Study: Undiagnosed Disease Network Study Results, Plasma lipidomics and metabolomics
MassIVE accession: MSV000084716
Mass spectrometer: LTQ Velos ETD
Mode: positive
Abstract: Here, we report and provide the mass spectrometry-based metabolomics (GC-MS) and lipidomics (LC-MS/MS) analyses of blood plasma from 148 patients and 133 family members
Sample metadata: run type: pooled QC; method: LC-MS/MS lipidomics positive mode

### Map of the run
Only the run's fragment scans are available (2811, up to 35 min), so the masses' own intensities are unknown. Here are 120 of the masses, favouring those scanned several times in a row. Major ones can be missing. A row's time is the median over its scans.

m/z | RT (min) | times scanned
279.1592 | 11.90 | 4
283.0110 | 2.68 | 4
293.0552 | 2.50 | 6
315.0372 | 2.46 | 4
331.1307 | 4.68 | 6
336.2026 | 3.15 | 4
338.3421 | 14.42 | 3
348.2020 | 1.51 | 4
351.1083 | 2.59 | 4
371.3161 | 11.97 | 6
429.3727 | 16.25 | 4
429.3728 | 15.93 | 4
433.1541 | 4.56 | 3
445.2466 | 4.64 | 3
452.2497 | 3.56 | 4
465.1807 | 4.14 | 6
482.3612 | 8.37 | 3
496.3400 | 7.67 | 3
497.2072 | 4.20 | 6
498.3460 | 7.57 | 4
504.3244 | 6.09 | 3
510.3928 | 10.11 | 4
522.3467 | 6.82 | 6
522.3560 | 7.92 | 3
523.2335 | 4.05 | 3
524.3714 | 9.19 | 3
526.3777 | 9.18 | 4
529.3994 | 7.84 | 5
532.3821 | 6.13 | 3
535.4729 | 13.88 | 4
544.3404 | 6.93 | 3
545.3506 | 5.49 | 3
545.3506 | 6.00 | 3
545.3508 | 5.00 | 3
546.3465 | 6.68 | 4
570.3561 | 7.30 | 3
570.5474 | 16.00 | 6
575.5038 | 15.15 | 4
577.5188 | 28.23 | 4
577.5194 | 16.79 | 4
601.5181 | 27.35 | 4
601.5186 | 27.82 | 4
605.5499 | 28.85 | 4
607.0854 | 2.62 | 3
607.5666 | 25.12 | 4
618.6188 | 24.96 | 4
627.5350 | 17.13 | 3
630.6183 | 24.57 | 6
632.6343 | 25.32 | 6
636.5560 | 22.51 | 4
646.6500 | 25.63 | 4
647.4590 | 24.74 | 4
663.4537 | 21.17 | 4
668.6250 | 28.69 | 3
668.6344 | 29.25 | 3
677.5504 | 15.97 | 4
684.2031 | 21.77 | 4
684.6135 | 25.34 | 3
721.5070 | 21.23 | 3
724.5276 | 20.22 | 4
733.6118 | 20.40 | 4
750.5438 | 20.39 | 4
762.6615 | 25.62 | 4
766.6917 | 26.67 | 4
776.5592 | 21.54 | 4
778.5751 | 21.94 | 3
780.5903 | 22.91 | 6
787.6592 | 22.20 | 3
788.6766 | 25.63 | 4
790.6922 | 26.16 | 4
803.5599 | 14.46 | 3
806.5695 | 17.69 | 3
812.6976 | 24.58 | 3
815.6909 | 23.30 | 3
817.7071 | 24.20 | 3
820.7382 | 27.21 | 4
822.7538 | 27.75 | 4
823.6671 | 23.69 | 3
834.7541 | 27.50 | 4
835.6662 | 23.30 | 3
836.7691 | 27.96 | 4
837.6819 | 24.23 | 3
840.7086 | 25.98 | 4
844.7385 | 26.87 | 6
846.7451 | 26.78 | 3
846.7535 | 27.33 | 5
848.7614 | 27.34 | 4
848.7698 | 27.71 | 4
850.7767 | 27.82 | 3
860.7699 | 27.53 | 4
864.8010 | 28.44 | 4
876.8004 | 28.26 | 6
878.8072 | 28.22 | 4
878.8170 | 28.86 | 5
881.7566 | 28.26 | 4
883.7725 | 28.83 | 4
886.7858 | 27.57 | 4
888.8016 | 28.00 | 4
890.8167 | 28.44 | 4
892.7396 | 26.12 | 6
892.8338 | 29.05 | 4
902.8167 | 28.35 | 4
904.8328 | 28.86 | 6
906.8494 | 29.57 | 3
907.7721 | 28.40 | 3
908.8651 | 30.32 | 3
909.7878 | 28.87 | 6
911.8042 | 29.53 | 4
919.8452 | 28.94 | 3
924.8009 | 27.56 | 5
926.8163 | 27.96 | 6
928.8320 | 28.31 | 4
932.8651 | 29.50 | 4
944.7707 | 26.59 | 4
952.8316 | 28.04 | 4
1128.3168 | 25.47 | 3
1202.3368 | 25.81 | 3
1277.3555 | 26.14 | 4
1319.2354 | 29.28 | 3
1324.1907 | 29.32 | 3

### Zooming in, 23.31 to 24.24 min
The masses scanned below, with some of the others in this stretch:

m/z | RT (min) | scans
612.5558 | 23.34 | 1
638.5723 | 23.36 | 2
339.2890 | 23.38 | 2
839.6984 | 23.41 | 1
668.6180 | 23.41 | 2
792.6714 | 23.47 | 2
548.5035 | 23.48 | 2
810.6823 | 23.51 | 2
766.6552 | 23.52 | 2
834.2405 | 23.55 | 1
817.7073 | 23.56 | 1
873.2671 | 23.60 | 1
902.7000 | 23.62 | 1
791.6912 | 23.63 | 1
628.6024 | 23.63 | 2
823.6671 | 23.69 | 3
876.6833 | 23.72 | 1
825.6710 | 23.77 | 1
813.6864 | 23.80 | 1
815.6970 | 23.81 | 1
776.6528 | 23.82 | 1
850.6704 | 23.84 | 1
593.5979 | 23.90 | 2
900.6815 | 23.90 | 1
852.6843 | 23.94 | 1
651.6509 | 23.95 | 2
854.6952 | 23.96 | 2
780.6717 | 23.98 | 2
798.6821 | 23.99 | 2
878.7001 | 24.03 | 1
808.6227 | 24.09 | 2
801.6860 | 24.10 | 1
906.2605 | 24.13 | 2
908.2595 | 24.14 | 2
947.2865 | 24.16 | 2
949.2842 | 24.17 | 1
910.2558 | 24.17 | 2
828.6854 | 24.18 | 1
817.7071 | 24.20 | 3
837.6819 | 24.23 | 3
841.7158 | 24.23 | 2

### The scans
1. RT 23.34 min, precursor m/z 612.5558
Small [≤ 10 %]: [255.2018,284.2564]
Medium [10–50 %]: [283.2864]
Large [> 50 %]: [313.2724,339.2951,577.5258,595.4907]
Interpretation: Composition C37H74NO5+; not identified further.

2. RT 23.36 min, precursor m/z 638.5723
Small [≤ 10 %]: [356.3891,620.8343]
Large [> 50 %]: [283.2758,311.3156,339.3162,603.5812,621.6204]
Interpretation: Ion formula probably C39H76NO5+. A better scan would help confirm this.

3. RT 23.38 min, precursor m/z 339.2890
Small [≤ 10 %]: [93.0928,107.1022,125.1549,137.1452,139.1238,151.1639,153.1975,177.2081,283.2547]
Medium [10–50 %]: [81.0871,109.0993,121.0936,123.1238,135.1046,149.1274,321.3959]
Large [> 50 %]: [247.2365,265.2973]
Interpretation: Composition C21H39O3+; not identified further. A better scan would help confirm this. Much of the strong signal is not assigned to this ion.

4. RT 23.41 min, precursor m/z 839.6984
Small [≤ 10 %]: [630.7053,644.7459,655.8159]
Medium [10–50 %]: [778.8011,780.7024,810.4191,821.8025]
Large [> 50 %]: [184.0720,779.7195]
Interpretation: Ion formula probably C49H96N2O6P+. A better scan would help confirm this.

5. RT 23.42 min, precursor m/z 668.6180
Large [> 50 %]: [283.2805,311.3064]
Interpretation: Ion formula probably C41H82NO5+. Much of the strong signal is not assigned to this ion.

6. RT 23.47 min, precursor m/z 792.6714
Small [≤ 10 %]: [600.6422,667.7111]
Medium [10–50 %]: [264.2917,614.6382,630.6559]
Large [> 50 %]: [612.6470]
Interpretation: Likely the lipid HexCer 42:2;O2 (C48H91NO8, [M+H-H2O]+). A better scan would help confirm this. (p = 0.75).
Peak formulas, by exact mass:
  630.6559 C43H84NO+
  612.6470 C43H82N+

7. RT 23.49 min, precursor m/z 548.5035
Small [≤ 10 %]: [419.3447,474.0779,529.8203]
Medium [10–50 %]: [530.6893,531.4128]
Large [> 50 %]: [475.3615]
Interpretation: Composition C35H66NO3+; not identified further. A better scan would help confirm this. Much of the strong signal is not assigned to this ion.

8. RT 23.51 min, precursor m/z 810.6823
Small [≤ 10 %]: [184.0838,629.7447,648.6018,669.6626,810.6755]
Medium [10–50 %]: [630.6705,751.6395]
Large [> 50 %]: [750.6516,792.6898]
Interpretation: Composition C48H92NO8+; not identified further. A better scan would help confirm this. Much of the strong signal is not assigned to this ion.

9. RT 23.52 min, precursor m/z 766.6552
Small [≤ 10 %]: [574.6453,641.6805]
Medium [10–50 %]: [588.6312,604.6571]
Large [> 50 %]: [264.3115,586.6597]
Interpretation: Ion formula probably C46H88NO7+. A better scan would help confirm this.

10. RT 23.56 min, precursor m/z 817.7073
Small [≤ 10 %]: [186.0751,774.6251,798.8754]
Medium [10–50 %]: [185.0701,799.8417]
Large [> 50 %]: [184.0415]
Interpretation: Ion formula probably C47H96N2O6P+. The selected precursor is its M+2 isotope peak.

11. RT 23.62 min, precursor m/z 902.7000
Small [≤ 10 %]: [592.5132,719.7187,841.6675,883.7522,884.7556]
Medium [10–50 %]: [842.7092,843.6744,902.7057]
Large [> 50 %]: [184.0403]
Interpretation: Likely the lipid PC O-46:7 (C54H96NO7P, [M+H]+). A better scan would help confirm this. (p = 0.75).
Peak formulas, by exact mass:
  902.7057 precursor
  184.0403 C11H6NO2+

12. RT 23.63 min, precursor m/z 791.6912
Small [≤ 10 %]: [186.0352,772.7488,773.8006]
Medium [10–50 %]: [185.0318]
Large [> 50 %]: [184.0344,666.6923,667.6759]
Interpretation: Ion formula probably C45H94N2O6P+. The selected precursor is its M+2 isotope peak. (p = 0.58)

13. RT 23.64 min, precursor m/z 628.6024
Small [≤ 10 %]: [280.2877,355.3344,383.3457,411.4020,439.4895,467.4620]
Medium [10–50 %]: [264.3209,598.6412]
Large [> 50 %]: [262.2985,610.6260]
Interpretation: Composition C42H78NO2+; not identified further. A better scan would help confirm this. Much of the strong signal is not assigned to this ion.

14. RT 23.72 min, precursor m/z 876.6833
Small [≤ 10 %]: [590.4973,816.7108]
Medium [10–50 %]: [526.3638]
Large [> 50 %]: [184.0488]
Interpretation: Ion formula probably C52H95NO7P+. A better scan would help confirm this. (p = 0.80)

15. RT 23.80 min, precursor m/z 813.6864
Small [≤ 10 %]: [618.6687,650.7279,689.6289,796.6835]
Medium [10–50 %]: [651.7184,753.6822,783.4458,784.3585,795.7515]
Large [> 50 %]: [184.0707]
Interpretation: Ion formula probably C47H94N2O6P+.

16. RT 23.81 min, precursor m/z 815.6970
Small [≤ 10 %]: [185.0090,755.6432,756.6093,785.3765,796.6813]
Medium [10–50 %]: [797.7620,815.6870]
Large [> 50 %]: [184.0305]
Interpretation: Ion formula probably C47H96N2O6P+. A better scan would help confirm this. (p = 0.70)

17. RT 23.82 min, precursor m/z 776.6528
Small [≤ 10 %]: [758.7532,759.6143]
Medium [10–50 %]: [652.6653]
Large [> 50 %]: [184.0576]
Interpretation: Ion formula probably C44H91NO7P+. A better scan would help confirm this.

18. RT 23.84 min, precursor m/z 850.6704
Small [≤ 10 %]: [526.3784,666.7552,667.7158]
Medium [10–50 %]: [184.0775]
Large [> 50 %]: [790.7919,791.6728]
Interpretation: Ion formula probably C50H93NO7P+. A better scan would help confirm this.

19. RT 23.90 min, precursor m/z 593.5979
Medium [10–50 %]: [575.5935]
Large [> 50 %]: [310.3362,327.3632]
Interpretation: Ion formula probably C38H77N2O2+. (p = 0.84).
Peak formulas, by exact mass:
  327.3632 C22H47O+

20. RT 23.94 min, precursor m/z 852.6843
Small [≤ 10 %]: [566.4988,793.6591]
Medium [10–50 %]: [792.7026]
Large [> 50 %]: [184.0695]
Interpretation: Ion formula probably C50H95NO7P+.

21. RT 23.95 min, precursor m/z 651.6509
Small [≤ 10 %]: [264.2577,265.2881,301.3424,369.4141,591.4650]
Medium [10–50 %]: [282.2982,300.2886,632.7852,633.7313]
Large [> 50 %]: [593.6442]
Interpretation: Reads as inorganic or metal-containing ion. A better scan would help confirm this. (p = 0.78)

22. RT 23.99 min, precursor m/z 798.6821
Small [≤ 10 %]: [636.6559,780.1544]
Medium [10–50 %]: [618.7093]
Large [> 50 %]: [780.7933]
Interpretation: Composition C47H92NO8+; not identified further. A better scan would help confirm this. Much of the strong signal is not assigned to this ion.

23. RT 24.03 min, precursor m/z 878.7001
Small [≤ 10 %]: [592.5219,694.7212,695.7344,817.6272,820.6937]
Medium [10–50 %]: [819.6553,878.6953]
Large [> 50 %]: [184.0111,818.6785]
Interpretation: Ion formula probably C52H97NO7P+. A better scan would help confirm this.

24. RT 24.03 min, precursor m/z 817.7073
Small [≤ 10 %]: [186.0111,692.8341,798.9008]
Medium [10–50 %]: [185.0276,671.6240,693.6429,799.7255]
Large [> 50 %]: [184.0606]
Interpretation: Ion formula probably C47H96N2O6P+. The selected precursor is its M+2 isotope peak.

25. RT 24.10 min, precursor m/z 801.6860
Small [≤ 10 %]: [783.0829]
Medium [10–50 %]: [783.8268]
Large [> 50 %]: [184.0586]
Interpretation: Ion formula probably C46H94N2O6P+. A better scan would help confirm this. Much of the strong signal is not assigned to this ion.

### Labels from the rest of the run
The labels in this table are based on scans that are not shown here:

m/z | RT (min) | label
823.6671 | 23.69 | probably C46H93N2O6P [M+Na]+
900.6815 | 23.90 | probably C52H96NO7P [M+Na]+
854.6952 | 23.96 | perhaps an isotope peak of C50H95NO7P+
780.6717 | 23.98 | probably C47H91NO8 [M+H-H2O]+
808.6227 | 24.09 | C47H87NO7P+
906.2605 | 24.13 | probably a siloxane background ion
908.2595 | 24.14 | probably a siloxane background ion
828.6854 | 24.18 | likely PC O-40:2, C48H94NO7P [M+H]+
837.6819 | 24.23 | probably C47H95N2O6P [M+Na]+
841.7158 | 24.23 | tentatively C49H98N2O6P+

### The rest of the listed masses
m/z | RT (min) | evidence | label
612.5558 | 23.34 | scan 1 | probably C37H74NO5+
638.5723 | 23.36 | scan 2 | tentatively C39H76NO5+
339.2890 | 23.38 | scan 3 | probably C21H39O3+ (the spectrum may be mixed)
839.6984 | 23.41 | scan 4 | tentatively C49H96N2O6P+
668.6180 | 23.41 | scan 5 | tentatively C41H82NO5+ (the spectrum may be mixed)
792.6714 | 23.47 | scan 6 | likely HexCer 42:2;O2, C48H91NO8 [M+H-H2O]+
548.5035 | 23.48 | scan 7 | probably C35H66NO3+ (the spectrum may be mixed)
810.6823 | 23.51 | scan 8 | probably C48H92NO8+ (the spectrum may be mixed)
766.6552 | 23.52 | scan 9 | tentatively C46H88NO7+
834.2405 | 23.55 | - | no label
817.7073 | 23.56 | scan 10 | perhaps an isotope peak of C47H96N2O6P+
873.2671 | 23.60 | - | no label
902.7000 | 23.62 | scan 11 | likely PC O-46:7, C54H96NO7P [M+H]+
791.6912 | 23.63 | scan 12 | perhaps an isotope peak of C45H94N2O6P+
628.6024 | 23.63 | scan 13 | probably C42H78NO2+ (the spectrum may be mixed)
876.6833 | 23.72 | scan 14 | tentatively C52H95NO7P+
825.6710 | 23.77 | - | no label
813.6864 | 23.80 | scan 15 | tentatively C47H94N2O6P+
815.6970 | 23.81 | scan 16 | tentatively C47H96N2O6P+
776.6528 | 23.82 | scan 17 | tentatively C44H91NO7P+
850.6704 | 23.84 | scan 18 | tentatively C50H93NO7P+
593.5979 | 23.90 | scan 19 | tentatively C38H77N2O2+
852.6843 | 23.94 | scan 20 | tentatively C50H95NO7P+
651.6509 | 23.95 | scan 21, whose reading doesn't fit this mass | no label
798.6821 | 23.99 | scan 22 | probably C47H92NO8+ (the spectrum may be mixed)
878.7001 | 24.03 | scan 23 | tentatively C52H97NO7P+
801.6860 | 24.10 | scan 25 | tentatively C46H94N2O6P+ (the spectrum may be mixed)
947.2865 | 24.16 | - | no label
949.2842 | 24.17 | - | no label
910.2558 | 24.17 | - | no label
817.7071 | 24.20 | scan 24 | perhaps an isotope peak of C47H96N2O6P+